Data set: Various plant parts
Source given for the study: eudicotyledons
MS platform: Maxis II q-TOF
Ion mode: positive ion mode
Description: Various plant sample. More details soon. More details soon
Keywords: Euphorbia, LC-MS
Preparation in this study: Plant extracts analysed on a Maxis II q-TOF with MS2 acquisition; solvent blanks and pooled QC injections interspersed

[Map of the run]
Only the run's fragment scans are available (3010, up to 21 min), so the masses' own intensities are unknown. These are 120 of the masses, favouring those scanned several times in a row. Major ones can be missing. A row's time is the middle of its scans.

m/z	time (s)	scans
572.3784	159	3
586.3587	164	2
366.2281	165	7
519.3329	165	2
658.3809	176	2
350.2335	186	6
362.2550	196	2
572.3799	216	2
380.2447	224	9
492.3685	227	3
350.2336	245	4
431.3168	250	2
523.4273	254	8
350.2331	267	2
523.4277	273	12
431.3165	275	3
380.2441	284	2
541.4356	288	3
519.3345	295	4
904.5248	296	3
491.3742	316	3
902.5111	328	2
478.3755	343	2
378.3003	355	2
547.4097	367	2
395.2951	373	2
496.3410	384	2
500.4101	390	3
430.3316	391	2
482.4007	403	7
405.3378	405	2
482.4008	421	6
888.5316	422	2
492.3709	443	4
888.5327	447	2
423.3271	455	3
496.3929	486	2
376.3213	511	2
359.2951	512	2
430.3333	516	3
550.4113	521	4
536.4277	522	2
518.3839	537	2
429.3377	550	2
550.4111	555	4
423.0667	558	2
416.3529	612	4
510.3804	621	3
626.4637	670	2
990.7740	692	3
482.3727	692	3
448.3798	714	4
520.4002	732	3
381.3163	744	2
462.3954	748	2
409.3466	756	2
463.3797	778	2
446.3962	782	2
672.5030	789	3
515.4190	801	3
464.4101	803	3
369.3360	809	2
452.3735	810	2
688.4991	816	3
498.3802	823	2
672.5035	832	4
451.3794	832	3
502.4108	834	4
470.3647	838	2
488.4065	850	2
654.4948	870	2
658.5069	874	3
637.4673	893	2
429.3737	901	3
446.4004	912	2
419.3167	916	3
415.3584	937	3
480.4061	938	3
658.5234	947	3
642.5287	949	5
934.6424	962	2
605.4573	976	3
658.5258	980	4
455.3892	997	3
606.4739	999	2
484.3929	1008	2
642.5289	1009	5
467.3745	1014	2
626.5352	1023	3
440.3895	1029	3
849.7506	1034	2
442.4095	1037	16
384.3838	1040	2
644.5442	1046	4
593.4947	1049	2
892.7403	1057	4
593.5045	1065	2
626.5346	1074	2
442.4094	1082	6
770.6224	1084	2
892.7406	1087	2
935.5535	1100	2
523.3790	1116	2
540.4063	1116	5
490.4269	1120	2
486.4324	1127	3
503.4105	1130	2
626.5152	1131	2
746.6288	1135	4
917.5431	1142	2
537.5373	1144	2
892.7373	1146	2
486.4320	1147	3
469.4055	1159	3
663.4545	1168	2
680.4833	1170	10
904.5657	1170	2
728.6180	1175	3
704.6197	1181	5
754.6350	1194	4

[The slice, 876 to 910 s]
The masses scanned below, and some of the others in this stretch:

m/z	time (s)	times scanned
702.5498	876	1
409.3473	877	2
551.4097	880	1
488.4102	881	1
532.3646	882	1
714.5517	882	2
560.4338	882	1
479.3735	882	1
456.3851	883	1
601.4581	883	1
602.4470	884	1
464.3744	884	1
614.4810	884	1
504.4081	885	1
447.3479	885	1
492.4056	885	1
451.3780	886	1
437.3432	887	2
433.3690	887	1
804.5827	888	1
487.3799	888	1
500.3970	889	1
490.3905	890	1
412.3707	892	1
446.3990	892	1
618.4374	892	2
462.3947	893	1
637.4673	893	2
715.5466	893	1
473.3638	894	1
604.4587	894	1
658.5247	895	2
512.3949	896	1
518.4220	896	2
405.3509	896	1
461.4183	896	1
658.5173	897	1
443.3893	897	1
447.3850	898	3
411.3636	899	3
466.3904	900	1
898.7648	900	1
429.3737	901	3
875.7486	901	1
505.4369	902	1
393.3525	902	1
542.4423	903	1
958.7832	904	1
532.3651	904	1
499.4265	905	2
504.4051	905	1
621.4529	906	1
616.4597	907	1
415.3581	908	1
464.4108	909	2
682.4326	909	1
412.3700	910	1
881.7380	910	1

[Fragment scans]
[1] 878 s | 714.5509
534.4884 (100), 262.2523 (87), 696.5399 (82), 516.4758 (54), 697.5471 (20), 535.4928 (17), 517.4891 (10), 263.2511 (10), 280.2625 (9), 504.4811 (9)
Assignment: Likely formula C40H75NO9 ([M+H]+, ion C40H76NO9+). (p = 0.99). Class: Sphingolipids.
Assigned peaks:
- 262.2523 C18H32N+
- 280.2625 C18H34NO+
- 516.4758 C34H62NO2+
- 534.4884 C34H64NO3+
- 696.5399 C40H74NO8+ (H2O lost)
- 697.5471 C40H75NO8+•

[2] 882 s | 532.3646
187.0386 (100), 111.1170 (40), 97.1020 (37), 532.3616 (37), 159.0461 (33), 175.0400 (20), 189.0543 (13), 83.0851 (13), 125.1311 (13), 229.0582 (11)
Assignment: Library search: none. Formula: undetermined. By mass alone: 111.1170 C8H15+, 97.1020 C7H13+, 83.0851 C6H11+.

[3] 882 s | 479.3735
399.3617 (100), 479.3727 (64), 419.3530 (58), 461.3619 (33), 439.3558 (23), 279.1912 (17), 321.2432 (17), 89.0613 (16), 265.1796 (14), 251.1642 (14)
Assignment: Ion formula probably C29H51O5+. (p = 0.80).
Assigned peaks:
- 251.1642 C15H23O3+
- 265.1796 C16H25O3+
- 321.2432 C20H33O3+
- 399.3617 C28H47O+ (CH4O4 lost)
- 419.3530 C27H47O3+ (C2H4O2 lost)
- 461.3619 C29H49O4+ (H2O lost)
- 479.3727 C29H51O5+ precursor

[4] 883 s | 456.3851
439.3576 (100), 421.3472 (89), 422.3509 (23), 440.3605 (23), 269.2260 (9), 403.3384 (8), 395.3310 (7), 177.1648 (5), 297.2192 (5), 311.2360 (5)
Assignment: Likely formula C30H46O2 ([M+NH4]+, ion C30H50NO2+). (p = 0.92).
Assigned peaks:
- 269.2260 C20H29+
- 311.2360 C22H31O+
- 395.3310 C28H43O+ (C2H7NO lost)
- 421.3472 C30H45O+ (H2O + NH3 lost)
- 439.3576 C30H47O2+ (NH3 lost)

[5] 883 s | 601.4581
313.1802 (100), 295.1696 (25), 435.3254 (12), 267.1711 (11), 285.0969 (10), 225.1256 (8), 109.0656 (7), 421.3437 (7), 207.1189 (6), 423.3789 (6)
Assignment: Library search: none. Formula: undetermined. By mass alone: 109.0656 C7H9O+.

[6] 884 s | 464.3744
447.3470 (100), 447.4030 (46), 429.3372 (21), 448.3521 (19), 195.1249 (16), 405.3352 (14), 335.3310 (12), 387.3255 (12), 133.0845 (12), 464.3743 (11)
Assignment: Composition C28H50NO4+; not identified further. (p = 0.98).
Assigned peaks:
- 195.1249 C11H17NO2+•
- 335.3310 C23H43O+
- 387.3255 C26H43O2+ (C2H7NO2 lost)
- 405.3352 C26H45O3+ (C2H5NO lost)
- 429.3372 C28H45O3+ (H2O + NH3 lost)
- 447.3470 C28H47O4+ (NH3 lost)
- 464.3743 C28H50NO4+ precursor

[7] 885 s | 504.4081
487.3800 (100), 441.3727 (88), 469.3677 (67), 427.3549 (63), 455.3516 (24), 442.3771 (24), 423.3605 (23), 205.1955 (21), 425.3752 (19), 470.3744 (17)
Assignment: Likely formula C31H50O4 ([M+NH4]+, ion C31H54NO4+). (p = 0.96).
Assigned peaks:
- 205.1955 C15H25+
- 423.3605 C30H47O+
- 427.3549 C29H47O2+ (C2H7NO2 lost)
- 441.3727 C30H49O2+ (CH5NO2 lost)
- 455.3516 C30H47O3+
- 469.3677 C31H49O3+ (H2O + NH3 lost)
- 470.3744 C31H50O3+•
- 487.3800 C31H51O4+ (NH3 lost)

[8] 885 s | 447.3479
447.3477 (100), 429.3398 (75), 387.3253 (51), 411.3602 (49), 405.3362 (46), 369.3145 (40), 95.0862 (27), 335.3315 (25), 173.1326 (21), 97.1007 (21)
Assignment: Ion formula probably C28H47O4+.

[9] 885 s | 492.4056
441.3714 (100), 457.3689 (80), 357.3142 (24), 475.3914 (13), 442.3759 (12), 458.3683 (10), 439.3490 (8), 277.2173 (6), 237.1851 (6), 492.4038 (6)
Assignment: Ion formula probably C30H54NO4+.

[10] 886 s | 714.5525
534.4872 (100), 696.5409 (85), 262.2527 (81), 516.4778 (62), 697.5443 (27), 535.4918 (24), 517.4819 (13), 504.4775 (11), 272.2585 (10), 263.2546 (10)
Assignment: Likely formula C40H75NO9 ([M+H]+, ion C40H76NO9+). (p = 0.99). Class: Sphingolipids.
Assigned peaks:
- 262.2527 C18H32N+
- 272.2585 C16H34NO2+
- 504.4775 C33H62NO2+
- 516.4778 C34H62NO2+
- 534.4872 C34H64NO3+
- 696.5409 C40H74NO8+ (H2O lost)

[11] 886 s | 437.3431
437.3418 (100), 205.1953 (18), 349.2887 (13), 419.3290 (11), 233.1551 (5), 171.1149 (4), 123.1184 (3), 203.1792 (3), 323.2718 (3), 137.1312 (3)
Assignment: Ion formula probably C30H45O2+. (p = 0.65).
Assigned peaks:
- 203.1792 C15H23+
- 205.1953 C15H25+
- 323.2718 C24H35+
- 349.2887 C26H37+ (C4H8O2 lost)
- 419.3290 C30H43O+ (H2O lost)
- 437.3418 C30H45O2+ precursor

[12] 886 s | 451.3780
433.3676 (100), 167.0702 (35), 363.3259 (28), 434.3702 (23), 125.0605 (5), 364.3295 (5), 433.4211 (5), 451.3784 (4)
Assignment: Likely formula C28H50O4 ([M+H]+, ion C28H51O4+). (p = 0.80).
Assigned peaks:
- 125.0605 C7H9O2+
- 167.0702 C9H11O3+
- 363.3259 C24H43O2+ (C4H8O2 lost)
- 433.3676 C28H49O3+ (H2O lost)
- 451.3784 C28H51O4+ precursor

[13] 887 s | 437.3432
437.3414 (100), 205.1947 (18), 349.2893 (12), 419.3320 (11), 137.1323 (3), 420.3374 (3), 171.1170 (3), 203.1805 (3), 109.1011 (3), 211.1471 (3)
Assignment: Ion formula probably C30H45O2+. (p = 0.65).
Assigned peaks:
- 109.1011 C8H13+
- 137.1323 C10H17+
- 171.1170 C13H15+
- 203.1805 C15H23+
- 205.1947 C15H25+
- 211.1471 C16H19+
- 349.2893 C26H37+ (C4H8O2 lost)
- 419.3320 C30H43O+ (H2O lost)
- 437.3414 C30H45O2+ precursor

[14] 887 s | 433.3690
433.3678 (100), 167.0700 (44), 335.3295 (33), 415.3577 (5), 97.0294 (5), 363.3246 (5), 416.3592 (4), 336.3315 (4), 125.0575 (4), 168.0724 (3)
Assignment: Ion formula probably C28H49O3+. A better scan would help confirm this. (p = 0.71).
Assigned peaks:
- 167.0700 C9H11O3+
- 335.3295 C23H43O+ (C5H6O2 lost)
- 363.3246 C24H43O2+ (C4H6O lost)
- 415.3577 C28H47O2+ (H2O lost)
- 433.3678 C28H49O3+ precursor

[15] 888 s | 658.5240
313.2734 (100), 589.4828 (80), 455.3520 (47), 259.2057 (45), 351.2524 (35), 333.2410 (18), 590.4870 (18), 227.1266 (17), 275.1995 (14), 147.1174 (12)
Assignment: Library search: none. Formula: undetermined.

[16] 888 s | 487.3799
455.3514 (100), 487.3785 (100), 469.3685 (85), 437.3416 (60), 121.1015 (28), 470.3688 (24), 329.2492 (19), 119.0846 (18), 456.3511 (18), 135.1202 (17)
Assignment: Elutes with scan 7, and the two masses fit one molecule, C31H50O4, as [M+NH4]+ there and [M+H]+ here. The ion is then C31H51O4+.
Assigned peaks:
- 119.0846 C9H11+
- 329.2492 C22H33O2+
- 437.3416 C30H45O2+
- 455.3514 C30H47O3+ (CH4O lost)
- 469.3685 C31H49O3+ (H2O lost)
- 487.3785 C31H51O4+ precursor

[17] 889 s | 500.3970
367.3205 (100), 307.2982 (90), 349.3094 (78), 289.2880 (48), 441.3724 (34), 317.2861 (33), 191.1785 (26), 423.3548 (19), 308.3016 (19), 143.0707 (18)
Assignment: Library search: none. Formula: undetermined. By mass alone: 143.0707 C7H11O3+.

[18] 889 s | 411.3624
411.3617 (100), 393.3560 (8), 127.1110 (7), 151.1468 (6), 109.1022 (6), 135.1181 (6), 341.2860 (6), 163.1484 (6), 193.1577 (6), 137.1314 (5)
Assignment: Composition C29H47O+; not identified further.

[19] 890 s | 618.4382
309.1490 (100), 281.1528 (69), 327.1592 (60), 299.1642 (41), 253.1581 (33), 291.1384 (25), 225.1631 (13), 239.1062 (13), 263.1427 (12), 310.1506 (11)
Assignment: Likely formula C36H56O7 ([M+NH4]+, ion C36H60NO7+). (p = 0.96).
Assigned peaks:
- 225.1631 C17H21+
- 239.1062 C16H15O2+
- 253.1581 C18H21O+
- 263.1427 C19H19O+
- 281.1528 C19H21O2+
- 291.1384 C20H19O2+
- 299.1642 C19H23O3+
- 309.1490 C20H21O3+
- 327.1592 C20H23O4+

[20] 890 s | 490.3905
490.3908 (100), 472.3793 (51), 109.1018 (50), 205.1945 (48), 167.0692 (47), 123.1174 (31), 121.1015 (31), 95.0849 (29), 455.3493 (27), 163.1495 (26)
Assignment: Composition C30H52NO4+; not identified further. (p = 1.00).
Assigned peaks:
- 95.0849 C7H11+
- 109.1018 C8H13+
- 205.1945 C15H25+
- 472.3793 C30H50NO3+ (H2O lost)
- 490.3908 C30H52NO4+ precursor

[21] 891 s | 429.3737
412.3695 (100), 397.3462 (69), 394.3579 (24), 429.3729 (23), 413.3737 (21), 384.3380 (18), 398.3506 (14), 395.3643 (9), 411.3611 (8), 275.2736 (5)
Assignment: Composition C29H49O2+; not identified further. (p = 1.00). Class: Steroids and steroid derivatives.
Assigned peaks:
- 275.2736 C20H35+
- 384.3380 C27H44O+•
- 394.3579 C29H46+•
- 397.3462 C28H45O+ (CH4O lost)
- 411.3611 C29H47O+ (H2O lost)
- 412.3695 C29H48O+•
- 429.3729 C29H49O2+ precursor

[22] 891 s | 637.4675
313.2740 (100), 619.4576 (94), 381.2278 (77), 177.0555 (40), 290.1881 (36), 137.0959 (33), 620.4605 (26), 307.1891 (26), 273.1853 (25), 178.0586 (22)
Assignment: Ion formula probably C37H65O8+.
Assigned peaks:
- 137.0959 C9H13O+
- 177.0555 C10H9O3+
- 273.1853 C18H25O2+
- 290.1881 C18H26O3+•
- 307.1891 C18H27O4+
- 313.2740 C19H37O3+
- 381.2278 C21H33O6+
- 619.4576 C37H63O7+ (H2O lost)

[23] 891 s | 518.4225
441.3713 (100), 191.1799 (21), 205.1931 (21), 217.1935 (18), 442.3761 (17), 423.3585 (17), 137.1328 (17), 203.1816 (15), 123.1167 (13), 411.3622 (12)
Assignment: Likely formula C32H52O4 ([M+NH4]+, ion C32H56NO4+). (p = 0.96). Class: Prenol lipids.
Assigned peaks:
- 137.1328 C10H17+
- 191.1799 C14H23+
- 411.3622 C29H47O+
- 441.3713 C30H49O2+ (C2H7NO2 lost)

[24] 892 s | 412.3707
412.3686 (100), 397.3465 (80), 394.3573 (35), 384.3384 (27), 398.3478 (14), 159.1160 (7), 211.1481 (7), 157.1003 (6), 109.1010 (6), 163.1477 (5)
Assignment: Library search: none. Formula: undetermined. Neutral losses: C2H4 to 384.3384. By mass alone: 159.1160 C12H15+, 157.1003 C12H13+, 109.1010 C8H13+.

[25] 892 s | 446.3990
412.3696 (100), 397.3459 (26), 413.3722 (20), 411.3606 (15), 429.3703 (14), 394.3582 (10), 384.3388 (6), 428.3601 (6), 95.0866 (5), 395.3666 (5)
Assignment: Likely formula C29H48O2 ([M+NH4]+, ion C29H52NO2+). (p = 0.90).
Assigned peaks:
- 394.3582 C29H46+•
- 397.3459 C28H45O+
- 411.3606 C29H47O+ (H2O + NH3 lost)
- 412.3696 C29H48O+•
- 429.3703 C29H49O2+ (NH3 lost)

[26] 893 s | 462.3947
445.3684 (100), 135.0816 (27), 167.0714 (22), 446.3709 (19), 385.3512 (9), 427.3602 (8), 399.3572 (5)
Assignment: Ion formula probably C29H52NO3+. (p = 0.86).
Assigned peaks:
- 445.3684 C29H49O3+ (NH3 lost)

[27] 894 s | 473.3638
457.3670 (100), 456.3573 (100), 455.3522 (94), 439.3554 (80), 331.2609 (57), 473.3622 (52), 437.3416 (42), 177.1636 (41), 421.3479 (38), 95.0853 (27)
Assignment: Composition C30H49O4+; not identified further. (p = 1.00).
Assigned peaks:
- 95.0853 C7H11+
- 177.1636 C13H21+
- 437.3416 C30H45O2+ (2 H2O lost)
- 455.3522 C30H47O3+ (H2O lost)
- 456.3573 C30H48O3+•
- 473.3622 C30H49O4+ precursor

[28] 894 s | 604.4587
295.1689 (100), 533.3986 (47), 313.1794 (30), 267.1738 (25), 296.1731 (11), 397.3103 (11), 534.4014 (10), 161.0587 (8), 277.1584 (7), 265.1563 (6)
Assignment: Ion formula probably C36H62NO6+. (p = 0.81).
Assigned peaks:
- 161.0587 C10H9O2+
- 267.1738 C19H23O+
- 277.1584 C20H21O+
- 295.1689 C20H23O2+
- 313.1794 C20H25O3+
- 397.3103 C27H41O2+
- 533.3986 C36H53O3+

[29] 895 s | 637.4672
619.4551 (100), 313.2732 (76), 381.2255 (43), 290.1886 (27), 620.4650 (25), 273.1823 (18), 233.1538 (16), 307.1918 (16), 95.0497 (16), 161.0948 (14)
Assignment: Likely formula C37H64O8 ([M+H]+, ion C37H65O8+). (p = 0.84).
Assigned peaks:
- 95.0497 C6H7O+
- 233.1538 C15H21O2+
- 290.1886 C18H26O3+•
- 307.1918 C18H27O4+
- 313.2732 C19H37O3+
- 381.2255 C21H33O6+
- 619.4551 C37H63O7+ (H2O lost)
- 620.4650 C37H64O7+•

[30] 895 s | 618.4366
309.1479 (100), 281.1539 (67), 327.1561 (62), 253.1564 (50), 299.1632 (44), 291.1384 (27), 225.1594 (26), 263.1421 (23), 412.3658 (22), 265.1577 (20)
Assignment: Likely formula C36H56O7 ([M+NH4]+, ion C36H60NO7+). (p = 0.94).
Assigned peaks:
- 263.1421 C19H19O+
- 265.1577 C19H21O+
- 281.1539 C19H21O2+
- 291.1384 C20H19O2+
- 299.1632 C19H23O3+
- 309.1479 C20H21O3+

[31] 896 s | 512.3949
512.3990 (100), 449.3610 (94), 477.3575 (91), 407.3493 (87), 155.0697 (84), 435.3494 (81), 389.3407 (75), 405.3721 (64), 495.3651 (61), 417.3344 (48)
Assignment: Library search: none. Formula: undetermined. Neutral losses: H2O + NH3 to 477.3575.

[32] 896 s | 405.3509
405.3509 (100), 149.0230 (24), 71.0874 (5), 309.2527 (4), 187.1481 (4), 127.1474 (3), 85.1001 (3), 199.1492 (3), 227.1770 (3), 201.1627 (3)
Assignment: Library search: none. Formula: undetermined. By mass alone: 127.1474 C9H19+.

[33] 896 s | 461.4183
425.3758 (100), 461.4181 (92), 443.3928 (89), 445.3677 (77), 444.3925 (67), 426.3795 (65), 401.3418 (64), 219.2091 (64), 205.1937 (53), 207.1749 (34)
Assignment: Ion formula probably C30H54NO2+. The selected precursor is its M+1 isotope peak.

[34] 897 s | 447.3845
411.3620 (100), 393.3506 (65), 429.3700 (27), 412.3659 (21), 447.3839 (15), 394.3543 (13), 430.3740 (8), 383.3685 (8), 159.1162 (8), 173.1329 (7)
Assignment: Likely formula C29H50O3 ([M+H]+, ion C29H51O3+). (p = 0.96). Class: Steroids and steroid derivatives.
Assigned peaks:
- 159.1162 C12H15+
- 173.1329 C13H17+
- 383.3685 C28H47+ (CH2O2 + H2O lost)
- 393.3506 C29H45+ (3 H2O lost)
- 411.3620 C29H47O+ (2 H2O lost)
- 447.3839 C29H51O3+ precursor

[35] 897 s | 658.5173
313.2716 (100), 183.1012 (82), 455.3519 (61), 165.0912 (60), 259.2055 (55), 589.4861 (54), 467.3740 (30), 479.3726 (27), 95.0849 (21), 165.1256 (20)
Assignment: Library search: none. Formula: undetermined. By mass alone: 95.0849 C7H11+.

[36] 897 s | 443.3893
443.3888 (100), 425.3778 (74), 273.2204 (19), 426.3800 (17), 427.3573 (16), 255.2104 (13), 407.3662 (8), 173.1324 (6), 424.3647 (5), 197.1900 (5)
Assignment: Composition C30H51O2+; not identified further. (p = 1.00).
Assigned peaks:
- 173.1324 C13H17+
- 197.1900 C13H25O+
- 255.2104 C19H27+
- 273.2204 C19H29O+
- 407.3662 C30H47+ (2 H2O lost)
- 425.3778 C30H49O+ (H2O lost)
- 427.3573 C29H47O2+ (CH4 lost)
- 443.3888 C30H51O2+ precursor

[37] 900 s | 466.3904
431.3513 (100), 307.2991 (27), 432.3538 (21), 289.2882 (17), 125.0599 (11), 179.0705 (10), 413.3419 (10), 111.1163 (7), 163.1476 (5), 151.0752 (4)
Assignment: Ion formula probably C28H52NO4+. A better scan would help confirm this. (p = 0.79).
Assigned peaks:
- 111.1163 C8H15+
- 125.0599 C7H9O2+
- 151.0752 C9H11O2+
- 179.0705 C10H11O3+
- 289.2882 C21H37+
- 307.2991 C21H39O+
- 413.3419 C28H45O2+ (2 H2O + NH3 lost)
- 431.3513 C28H47O3+ (H2O + NH3 lost)

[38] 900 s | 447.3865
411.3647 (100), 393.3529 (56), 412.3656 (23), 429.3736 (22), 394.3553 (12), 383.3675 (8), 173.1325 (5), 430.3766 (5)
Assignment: Likely formula C29H50O3 ([M+H]+, ion C29H51O3+).

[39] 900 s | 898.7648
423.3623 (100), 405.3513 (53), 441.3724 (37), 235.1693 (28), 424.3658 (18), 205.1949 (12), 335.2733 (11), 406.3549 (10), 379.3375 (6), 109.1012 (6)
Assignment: Ion formula probably C60H100NO4+. This ion alone may not settle the call. (p = 0.73).
Assigned peaks:
- 109.1012 C8H13+
- 205.1949 C15H25+
- 235.1693 C15H23O2+
- 335.2733 C25H35+
- 379.3375 C28H43+
- 405.3513 C30H45+
- 423.3623 C30H47O+
- 441.3724 C30H49O2+

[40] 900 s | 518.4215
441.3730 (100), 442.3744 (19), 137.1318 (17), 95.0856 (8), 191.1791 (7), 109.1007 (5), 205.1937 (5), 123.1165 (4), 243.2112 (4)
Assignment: Composition C32H56NO4+; not identified further. (p = 1.00). Class: Prenol lipids.
Assigned peaks:
- 95.0856 C7H11+
- 109.1007 C8H13+
- 137.1318 C10H17+
- 191.1791 C14H23+
- 243.2112 C18H27+
- 441.3730 C30H49O2+ (C2H7NO2 lost)

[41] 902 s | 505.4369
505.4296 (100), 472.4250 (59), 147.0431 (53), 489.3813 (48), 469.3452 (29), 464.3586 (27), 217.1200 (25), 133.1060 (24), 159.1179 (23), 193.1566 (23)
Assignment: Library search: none. Formula: undetermined.

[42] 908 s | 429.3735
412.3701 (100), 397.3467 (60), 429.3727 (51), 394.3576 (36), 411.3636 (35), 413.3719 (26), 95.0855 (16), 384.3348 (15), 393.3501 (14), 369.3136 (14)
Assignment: Composition C29H49O2+; not identified further. (p = 1.00). Class: Steroids and steroid derivatives.
Assigned peaks:
- 95.0855 C7H11+
- 369.3136 C26H41O+ (C3H8O lost)
- 393.3501 C29H45+ (2 H2O lost)
- 394.3576 C29H46+•
- 397.3467 C28H45O+ (CH4O lost)
- 411.3636 C29H47O+ (H2O lost)
- 412.3701 C29H48O+•
- 429.3727 C29H49O2+ precursor

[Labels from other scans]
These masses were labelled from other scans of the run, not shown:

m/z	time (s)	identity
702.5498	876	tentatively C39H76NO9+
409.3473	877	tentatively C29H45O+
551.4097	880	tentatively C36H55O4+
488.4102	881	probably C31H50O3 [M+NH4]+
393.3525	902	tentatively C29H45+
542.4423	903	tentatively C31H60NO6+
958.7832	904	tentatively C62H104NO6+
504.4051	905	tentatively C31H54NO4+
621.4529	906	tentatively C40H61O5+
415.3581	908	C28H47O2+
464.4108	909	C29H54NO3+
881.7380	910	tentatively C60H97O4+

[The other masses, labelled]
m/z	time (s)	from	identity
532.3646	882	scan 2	not assigned
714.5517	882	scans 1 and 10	probably C40H75NO9 [M+H]+
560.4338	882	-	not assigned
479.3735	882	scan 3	tentatively C29H51O5+
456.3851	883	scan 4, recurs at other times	probably C30H46O2 [M+NH4]+ (perhaps background, or a peak's tail)
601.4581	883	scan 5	not assigned
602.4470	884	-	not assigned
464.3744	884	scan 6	C28H50NO4+
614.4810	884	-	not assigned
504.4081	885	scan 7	probably C31H50O4 [M+NH4]+
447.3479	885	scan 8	tentatively C28H47O4+
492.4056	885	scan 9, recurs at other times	tentatively C30H54NO4+ (perhaps background, or a peak's tail)
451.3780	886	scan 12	probably C28H50O4 [M+H]+
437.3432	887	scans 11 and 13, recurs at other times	tentatively C30H45O2+ (perhaps background, or a peak's tail)
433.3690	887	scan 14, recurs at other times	tentatively C28H49O3+ (perhaps background, or a peak's tail)
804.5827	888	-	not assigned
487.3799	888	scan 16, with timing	probably [M+H]+ of the molecule that gives 504.4081 (C31H50O4)
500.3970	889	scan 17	not assigned
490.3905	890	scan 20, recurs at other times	C30H52NO4+ (perhaps background, or a peak's tail)
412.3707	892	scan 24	not assigned
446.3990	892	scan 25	probably C29H48O2 [M+NH4]+
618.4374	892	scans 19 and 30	probably C36H56O7 [M+NH4]+
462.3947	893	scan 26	tentatively C29H52NO3+
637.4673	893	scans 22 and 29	probably C37H64O8 [M+H]+
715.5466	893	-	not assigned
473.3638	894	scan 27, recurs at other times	C30H49O4+ (perhaps background, or a peak's tail)
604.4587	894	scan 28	tentatively C36H62NO6+
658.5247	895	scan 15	not assigned
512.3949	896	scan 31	not assigned
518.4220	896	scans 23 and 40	probably C32H52O4 [M+NH4]+
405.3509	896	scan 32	not assigned
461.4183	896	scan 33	perhaps an isotope peak of C30H54NO2+
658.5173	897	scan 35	not assigned
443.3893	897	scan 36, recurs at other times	C30H51O2+ (perhaps background, or a peak's tail)
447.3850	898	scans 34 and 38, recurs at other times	probably C29H50O3 [M+H]+ (perhaps background, or a peak's tail)
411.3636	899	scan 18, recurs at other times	probably C29H47O+ (perhaps background, or a peak's tail)
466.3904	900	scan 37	tentatively C28H52NO4+
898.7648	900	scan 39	tentatively C60H100NO4+
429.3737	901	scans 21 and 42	C29H49O2+
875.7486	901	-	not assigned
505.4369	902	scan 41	not assigned
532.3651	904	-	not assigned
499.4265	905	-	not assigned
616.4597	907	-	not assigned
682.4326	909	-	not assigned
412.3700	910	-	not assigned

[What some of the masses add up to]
- At 885 s, 2 masses probably come from one molecule, C31H50O4: 504.4081 [M+NH4]+ and 487.3799 [M+H]+.